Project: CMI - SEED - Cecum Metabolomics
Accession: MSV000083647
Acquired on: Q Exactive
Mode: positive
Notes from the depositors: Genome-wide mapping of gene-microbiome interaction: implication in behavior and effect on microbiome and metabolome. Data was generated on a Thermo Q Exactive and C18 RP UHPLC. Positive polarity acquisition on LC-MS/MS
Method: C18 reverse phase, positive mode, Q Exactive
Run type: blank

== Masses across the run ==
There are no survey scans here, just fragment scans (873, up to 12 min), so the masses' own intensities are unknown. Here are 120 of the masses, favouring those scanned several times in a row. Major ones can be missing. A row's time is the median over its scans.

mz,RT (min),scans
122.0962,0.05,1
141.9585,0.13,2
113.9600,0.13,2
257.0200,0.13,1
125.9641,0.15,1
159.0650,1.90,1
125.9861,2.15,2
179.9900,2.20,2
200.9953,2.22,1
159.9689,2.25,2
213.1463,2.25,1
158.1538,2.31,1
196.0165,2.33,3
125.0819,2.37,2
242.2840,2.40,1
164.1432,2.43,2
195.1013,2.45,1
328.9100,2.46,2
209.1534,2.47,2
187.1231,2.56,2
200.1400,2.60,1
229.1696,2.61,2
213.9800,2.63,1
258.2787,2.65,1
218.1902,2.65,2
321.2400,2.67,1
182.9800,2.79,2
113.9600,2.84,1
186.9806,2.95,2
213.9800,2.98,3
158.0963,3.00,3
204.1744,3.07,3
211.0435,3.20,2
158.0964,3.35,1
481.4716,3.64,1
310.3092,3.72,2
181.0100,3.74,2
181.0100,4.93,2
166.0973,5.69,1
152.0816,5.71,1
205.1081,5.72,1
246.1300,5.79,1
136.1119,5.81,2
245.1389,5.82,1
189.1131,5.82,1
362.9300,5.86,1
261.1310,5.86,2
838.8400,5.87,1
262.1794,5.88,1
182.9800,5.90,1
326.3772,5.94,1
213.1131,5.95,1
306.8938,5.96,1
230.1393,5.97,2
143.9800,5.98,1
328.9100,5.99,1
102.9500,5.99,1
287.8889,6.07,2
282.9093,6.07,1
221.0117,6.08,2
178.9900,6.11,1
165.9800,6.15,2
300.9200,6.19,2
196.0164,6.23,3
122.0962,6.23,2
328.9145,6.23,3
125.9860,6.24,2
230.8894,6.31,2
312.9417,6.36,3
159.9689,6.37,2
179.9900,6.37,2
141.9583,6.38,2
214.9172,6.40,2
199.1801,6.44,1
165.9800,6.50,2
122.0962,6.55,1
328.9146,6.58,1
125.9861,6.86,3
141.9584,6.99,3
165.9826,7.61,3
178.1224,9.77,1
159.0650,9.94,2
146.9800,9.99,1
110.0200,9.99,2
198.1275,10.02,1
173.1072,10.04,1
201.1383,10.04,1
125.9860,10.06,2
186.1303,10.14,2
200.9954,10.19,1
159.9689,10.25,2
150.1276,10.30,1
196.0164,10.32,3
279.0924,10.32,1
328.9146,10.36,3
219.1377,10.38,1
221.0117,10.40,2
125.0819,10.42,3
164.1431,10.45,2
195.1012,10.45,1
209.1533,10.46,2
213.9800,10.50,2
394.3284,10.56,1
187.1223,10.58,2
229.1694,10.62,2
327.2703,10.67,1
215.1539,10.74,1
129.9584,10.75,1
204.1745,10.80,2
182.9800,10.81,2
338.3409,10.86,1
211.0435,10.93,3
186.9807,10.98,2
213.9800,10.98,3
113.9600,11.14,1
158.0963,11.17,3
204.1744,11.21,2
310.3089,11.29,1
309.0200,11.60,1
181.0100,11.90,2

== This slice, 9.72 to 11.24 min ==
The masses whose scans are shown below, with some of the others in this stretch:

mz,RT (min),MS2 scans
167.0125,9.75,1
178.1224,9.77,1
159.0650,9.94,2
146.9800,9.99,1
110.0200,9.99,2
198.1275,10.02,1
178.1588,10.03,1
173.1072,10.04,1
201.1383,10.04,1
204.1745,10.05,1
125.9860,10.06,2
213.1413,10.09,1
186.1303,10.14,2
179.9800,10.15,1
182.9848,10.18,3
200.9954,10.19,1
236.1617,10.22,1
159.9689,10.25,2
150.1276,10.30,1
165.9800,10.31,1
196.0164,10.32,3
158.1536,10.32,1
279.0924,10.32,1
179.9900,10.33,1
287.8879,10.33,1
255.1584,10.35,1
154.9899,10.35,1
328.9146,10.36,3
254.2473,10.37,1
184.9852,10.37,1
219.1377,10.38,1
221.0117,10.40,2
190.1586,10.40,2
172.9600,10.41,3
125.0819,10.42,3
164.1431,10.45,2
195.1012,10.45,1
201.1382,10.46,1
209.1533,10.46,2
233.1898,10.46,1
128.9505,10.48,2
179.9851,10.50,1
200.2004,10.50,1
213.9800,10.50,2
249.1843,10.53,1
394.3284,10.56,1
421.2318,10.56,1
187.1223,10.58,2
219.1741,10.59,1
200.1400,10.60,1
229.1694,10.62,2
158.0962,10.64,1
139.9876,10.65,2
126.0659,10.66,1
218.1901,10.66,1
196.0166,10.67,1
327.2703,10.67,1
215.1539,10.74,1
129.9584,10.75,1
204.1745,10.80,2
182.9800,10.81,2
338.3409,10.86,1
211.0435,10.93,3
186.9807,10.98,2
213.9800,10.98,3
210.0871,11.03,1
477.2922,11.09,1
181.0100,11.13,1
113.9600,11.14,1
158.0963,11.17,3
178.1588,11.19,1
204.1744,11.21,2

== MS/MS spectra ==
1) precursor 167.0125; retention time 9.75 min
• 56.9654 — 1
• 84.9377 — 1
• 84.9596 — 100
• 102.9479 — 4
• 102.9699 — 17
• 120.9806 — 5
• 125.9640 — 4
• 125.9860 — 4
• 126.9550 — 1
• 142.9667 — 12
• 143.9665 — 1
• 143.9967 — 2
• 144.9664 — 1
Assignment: Likely inorganic or metal-containing ion. (p = 0.80)

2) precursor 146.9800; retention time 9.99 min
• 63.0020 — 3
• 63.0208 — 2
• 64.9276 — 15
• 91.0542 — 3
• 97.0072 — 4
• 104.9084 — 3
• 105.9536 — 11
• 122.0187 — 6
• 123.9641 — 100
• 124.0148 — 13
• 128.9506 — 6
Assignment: Likely inorganic or metal-containing ion. This scan alone may not settle the call. (p = 0.78)

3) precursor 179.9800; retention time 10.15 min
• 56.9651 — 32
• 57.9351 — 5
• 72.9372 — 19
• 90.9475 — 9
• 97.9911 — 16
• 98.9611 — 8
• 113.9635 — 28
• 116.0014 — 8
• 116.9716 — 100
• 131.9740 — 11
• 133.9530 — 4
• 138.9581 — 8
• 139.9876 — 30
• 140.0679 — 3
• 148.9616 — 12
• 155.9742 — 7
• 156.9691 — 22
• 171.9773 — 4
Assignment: Likely inorganic or metal-containing ion. (p = 0.80)

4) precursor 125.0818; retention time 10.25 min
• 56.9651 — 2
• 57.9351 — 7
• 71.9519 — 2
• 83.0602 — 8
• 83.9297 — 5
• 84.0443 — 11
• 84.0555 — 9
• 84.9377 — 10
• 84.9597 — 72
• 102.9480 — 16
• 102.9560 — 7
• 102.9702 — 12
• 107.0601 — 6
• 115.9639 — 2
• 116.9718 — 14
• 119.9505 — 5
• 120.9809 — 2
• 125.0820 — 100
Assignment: Best ion formula, uncertain: C5H9N4+.

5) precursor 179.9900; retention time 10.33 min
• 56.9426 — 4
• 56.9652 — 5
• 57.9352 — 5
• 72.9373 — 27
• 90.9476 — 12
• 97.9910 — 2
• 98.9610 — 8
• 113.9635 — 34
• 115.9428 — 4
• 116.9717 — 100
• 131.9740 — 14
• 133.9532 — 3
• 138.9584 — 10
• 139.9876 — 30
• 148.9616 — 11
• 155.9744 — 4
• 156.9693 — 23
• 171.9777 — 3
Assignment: Likely inorganic or metal-containing ion. (p = 0.80)

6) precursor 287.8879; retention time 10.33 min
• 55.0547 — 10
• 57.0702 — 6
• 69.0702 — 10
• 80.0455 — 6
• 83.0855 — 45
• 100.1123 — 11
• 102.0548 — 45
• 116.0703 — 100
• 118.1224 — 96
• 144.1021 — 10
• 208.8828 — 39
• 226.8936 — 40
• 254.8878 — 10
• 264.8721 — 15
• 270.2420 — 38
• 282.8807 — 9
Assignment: No confident match or formula.

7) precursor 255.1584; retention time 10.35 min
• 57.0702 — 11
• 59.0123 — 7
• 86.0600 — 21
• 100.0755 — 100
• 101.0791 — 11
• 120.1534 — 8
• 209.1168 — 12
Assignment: The ion is C14H23O4+. This scan alone may not settle the call.

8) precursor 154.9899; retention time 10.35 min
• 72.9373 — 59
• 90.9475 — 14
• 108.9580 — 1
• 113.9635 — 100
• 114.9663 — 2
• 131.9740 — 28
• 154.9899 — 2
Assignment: Likely inorganic or metal-containing ion. (p = 0.80)

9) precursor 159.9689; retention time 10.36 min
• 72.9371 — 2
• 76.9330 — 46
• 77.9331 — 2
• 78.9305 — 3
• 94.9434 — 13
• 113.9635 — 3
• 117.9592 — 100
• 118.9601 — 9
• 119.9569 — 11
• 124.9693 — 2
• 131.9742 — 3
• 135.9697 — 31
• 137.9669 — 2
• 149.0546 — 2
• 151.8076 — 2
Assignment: Likely inorganic or metal-containing ion. (p = 0.80)

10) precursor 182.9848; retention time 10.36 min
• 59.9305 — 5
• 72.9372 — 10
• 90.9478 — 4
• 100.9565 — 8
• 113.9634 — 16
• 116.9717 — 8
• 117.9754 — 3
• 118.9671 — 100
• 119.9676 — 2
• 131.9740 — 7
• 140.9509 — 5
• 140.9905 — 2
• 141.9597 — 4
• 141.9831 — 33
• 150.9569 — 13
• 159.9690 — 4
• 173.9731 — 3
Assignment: Likely inorganic or metal-containing ion. (p = 0.80)

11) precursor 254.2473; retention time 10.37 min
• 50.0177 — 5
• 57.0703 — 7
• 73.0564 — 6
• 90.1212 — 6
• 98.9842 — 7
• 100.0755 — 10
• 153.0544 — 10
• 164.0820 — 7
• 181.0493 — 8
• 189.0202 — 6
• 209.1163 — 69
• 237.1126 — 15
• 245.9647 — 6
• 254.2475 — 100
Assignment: The ion is C16H32NO+. This scan alone may not settle the call.

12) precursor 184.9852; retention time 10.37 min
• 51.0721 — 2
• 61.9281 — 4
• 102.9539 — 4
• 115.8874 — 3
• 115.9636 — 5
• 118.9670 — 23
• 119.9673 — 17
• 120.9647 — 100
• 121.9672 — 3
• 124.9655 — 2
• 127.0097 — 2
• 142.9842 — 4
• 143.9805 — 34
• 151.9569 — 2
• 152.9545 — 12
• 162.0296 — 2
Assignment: Likely inorganic or metal-containing ion. (p = 0.80)

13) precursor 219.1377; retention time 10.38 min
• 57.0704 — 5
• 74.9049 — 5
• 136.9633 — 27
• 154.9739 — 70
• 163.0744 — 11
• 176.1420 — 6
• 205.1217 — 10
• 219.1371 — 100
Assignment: The ion is C14H19O2+. This scan alone may not settle the call.

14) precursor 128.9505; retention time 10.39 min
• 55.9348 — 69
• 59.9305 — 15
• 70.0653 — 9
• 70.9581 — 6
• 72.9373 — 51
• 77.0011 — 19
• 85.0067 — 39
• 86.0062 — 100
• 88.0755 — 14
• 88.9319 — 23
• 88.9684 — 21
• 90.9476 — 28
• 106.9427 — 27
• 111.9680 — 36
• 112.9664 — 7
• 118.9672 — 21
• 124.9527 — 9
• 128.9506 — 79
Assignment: Likely inorganic or metal-containing ion. (p = 0.80)

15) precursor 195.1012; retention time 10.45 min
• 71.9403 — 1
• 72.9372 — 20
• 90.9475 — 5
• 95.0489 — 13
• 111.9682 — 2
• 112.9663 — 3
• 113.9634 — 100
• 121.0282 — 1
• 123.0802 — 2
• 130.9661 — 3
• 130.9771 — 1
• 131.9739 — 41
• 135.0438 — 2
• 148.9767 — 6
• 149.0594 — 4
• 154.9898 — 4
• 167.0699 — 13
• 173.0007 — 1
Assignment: Best ion formula, uncertain: C11H15O3+. Much of the strong signal is not assigned to this ion.

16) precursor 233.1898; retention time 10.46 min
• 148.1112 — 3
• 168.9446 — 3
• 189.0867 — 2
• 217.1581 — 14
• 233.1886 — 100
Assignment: C16H25O+; most likely C16H24O as [M+H]+. No structure assigned. (p = 0.83).
Fragment ions: 233.1886 = precursor; 217.1581 = C15H21O+ (loss of CH4)
Structure candidates for C16H24O [M+H]+, most likely first: 1-(2,6,6-Trimethyl-2-cyclohexen-1-yl)-1,6-heptadien-3-one, C=CCCC(=O)C=CC1C(C)=CCCC1(C)C 28%; something else 72%

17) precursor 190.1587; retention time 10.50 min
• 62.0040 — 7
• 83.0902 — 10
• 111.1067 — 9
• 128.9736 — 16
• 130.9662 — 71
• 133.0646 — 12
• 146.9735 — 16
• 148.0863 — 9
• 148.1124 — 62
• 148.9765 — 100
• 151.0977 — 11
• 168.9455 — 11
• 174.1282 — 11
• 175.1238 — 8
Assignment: The ion is C13H20N+. This scan alone may not settle the call. Much of the strong signal is not assigned to this ion.

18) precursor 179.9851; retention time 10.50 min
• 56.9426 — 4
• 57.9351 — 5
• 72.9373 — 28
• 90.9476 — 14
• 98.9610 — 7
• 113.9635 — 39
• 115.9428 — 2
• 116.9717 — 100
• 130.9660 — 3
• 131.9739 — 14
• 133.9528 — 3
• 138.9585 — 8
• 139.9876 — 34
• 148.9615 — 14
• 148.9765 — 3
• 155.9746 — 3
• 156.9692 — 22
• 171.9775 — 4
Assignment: Likely iron adduct ion: FeC5H6N3O+. (p = 0.97)

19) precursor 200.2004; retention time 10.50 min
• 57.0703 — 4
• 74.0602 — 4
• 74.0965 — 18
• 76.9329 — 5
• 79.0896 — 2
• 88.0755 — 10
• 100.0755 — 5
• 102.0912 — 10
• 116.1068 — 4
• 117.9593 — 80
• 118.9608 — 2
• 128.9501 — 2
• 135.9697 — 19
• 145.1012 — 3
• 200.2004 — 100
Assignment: C12H26NO+; most likely C12H25NO as [M+H]+. No structure assigned.

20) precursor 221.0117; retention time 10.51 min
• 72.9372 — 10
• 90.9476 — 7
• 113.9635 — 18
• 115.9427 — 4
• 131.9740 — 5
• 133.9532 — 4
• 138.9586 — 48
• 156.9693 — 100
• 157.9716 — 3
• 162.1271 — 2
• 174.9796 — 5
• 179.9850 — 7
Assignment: Likely inorganic or metal-containing ion. (p = 0.80)

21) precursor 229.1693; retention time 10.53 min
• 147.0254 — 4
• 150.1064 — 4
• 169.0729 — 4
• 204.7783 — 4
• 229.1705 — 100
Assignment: Best ion formula, uncertain: C15H21N2+. This scan alone may not settle the call.

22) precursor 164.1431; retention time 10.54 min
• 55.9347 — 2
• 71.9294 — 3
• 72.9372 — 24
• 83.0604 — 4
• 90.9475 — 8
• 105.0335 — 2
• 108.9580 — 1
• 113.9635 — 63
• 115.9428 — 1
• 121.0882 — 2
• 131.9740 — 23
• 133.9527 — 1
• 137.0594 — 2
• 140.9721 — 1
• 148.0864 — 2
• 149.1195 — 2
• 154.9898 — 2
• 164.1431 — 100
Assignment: Likely inorganic or metal-containing ion. (p = 0.80)

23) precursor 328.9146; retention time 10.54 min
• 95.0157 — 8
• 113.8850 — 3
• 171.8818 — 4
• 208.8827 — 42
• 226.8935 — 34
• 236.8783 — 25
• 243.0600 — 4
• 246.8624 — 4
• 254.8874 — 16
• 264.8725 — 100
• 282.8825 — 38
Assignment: Likely inorganic or metal-containing ion. (p = 0.80)

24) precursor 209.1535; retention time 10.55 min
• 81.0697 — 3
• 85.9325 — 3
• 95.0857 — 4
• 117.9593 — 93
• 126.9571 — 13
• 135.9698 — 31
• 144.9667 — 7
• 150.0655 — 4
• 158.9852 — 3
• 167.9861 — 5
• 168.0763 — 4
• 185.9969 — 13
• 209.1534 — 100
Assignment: Best ion formula, uncertain: C13H21O2+. The call may need more than this one scan. Much of the strong signal is not assigned to this ion.

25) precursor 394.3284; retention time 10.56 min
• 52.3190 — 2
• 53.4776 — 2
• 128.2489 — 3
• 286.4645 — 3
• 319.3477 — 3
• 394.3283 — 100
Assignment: The ion is C22H45NNaO3+. This ion alone may not settle the call.

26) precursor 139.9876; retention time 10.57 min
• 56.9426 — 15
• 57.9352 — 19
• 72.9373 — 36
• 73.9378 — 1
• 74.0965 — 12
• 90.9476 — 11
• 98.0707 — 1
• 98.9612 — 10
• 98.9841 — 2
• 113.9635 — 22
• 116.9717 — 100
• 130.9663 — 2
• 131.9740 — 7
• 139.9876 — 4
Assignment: Likely inorganic or metal-containing ion. (p = 0.80)

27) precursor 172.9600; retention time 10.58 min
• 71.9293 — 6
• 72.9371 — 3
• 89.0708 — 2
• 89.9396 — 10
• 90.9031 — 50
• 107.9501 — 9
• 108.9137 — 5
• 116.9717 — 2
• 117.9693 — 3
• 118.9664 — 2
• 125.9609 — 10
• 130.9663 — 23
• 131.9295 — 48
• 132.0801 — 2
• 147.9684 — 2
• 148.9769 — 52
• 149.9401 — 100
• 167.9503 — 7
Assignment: Likely inorganic or metal-containing ion. (p = 0.80)

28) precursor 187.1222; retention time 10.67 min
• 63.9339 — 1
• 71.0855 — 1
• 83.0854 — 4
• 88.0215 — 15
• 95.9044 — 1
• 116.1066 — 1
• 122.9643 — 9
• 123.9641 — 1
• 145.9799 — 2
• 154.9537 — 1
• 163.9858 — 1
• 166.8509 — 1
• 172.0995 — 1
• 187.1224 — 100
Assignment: Unknown.

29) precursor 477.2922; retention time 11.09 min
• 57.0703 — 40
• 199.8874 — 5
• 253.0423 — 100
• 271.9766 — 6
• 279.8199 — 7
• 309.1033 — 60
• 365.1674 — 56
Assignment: Best ion formula, uncertain: C28H43FO3P+. (p = 0.62).
Fragment ions: 365.1674 = C20H27FO3P+; 57.0703 = C4H9+
Structure candidates for C28H42FO3P [M+H]+, most likely first: CC(C)(C)c1ccc(OP(=O)(F)Oc2ccc(C(C)(C)C)cc2C(C)(C)C)c(C(C)(C)C)c1 31%; something else 69%

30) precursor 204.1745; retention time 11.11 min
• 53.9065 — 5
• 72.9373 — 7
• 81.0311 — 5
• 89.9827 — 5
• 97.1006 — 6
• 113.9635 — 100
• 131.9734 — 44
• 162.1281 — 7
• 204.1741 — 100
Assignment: Best ion formula, uncertain: C14H22N+. The call may need more than this one scan. Much of the strong signal is not assigned to this ion.

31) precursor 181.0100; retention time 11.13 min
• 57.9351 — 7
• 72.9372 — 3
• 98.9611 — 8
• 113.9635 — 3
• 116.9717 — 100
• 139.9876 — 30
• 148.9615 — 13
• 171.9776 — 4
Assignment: Likely inorganic or metal-containing ion. (p = 0.80)

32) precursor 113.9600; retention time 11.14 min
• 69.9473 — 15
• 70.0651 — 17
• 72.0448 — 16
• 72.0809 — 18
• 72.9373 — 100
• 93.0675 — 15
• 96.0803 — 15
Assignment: Likely inorganic or metal-containing ion. This scan alone may not settle the call. (p = 0.77)

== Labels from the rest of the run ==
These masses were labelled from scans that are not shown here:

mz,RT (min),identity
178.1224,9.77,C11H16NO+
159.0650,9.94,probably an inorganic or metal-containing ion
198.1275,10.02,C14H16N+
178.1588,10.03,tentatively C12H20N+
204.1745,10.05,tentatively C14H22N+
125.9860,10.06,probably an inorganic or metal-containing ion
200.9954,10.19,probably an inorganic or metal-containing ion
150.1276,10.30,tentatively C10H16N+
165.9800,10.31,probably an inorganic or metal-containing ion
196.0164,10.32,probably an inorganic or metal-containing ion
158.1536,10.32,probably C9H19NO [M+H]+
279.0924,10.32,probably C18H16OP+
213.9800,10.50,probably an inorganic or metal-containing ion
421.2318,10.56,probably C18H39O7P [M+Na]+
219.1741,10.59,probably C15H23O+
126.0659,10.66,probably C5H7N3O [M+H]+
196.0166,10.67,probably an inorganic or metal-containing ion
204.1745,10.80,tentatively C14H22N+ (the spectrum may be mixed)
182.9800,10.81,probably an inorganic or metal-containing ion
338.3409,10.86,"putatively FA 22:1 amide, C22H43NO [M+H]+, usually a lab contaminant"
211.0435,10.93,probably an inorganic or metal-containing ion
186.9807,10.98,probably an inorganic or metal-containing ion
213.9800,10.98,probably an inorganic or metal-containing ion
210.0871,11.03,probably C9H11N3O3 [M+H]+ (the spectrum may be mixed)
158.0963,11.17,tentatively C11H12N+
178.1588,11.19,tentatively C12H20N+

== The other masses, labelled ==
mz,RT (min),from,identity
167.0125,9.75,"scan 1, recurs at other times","probably an inorganic or metal-containing ion (perhaps background, or a peak's tail)"
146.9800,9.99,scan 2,probably an inorganic or metal-containing ion
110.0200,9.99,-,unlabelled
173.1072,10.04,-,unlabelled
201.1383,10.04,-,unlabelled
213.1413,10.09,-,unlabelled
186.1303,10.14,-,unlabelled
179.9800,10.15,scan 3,probably an inorganic or metal-containing ion
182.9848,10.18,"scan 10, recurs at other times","probably an inorganic or metal-containing ion (perhaps background, or a peak's tail)"
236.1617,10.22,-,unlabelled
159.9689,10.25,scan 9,probably an inorganic or metal-containing ion
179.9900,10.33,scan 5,probably an inorganic or metal-containing ion
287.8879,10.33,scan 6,unlabelled
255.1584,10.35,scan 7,probably C14H23O4+
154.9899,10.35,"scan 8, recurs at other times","probably an inorganic or metal-containing ion (perhaps background, or a peak's tail)"
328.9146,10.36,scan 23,probably an inorganic or metal-containing ion
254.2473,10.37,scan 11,probably C16H32NO+
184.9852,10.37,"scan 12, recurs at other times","probably an inorganic or metal-containing ion (perhaps background, or a peak's tail)"
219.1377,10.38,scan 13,probably C14H19O2+
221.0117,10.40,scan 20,probably an inorganic or metal-containing ion
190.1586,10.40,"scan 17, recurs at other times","probably C13H20N+ (the spectrum may be mixed) (perhaps background, or a peak's tail)"
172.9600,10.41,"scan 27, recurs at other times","probably an inorganic or metal-containing ion (perhaps background, or a peak's tail)"
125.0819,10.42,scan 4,tentatively C5H9N4+
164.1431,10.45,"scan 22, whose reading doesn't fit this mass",unlabelled
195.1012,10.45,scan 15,tentatively C11H15O3+ (the spectrum may be mixed)
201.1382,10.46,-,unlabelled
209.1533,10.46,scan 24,tentatively C13H21O2+ (the spectrum may be mixed)
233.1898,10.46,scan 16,probably C16H24O [M+H]+
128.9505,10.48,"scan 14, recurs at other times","probably an inorganic or metal-containing ion (perhaps background, or a peak's tail)"
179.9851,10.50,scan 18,probably an iron adduct ion
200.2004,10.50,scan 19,probably C12H25NO [M+H]+
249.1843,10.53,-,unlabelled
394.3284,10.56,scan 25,probably C22H45NNaO3+
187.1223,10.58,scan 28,unlabelled
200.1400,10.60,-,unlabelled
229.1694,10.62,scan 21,tentatively C15H21N2+
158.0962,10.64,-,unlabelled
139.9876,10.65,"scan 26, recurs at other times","probably an inorganic or metal-containing ion (perhaps background, or a peak's tail)"
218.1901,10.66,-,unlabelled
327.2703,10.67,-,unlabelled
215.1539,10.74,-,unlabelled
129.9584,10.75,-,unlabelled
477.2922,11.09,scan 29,tentatively C28H43FO3P+
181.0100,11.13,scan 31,probably an inorganic or metal-containing ion
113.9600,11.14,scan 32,probably an inorganic or metal-containing ion
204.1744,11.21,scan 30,tentatively C14H22N+ (the spectrum may be mixed)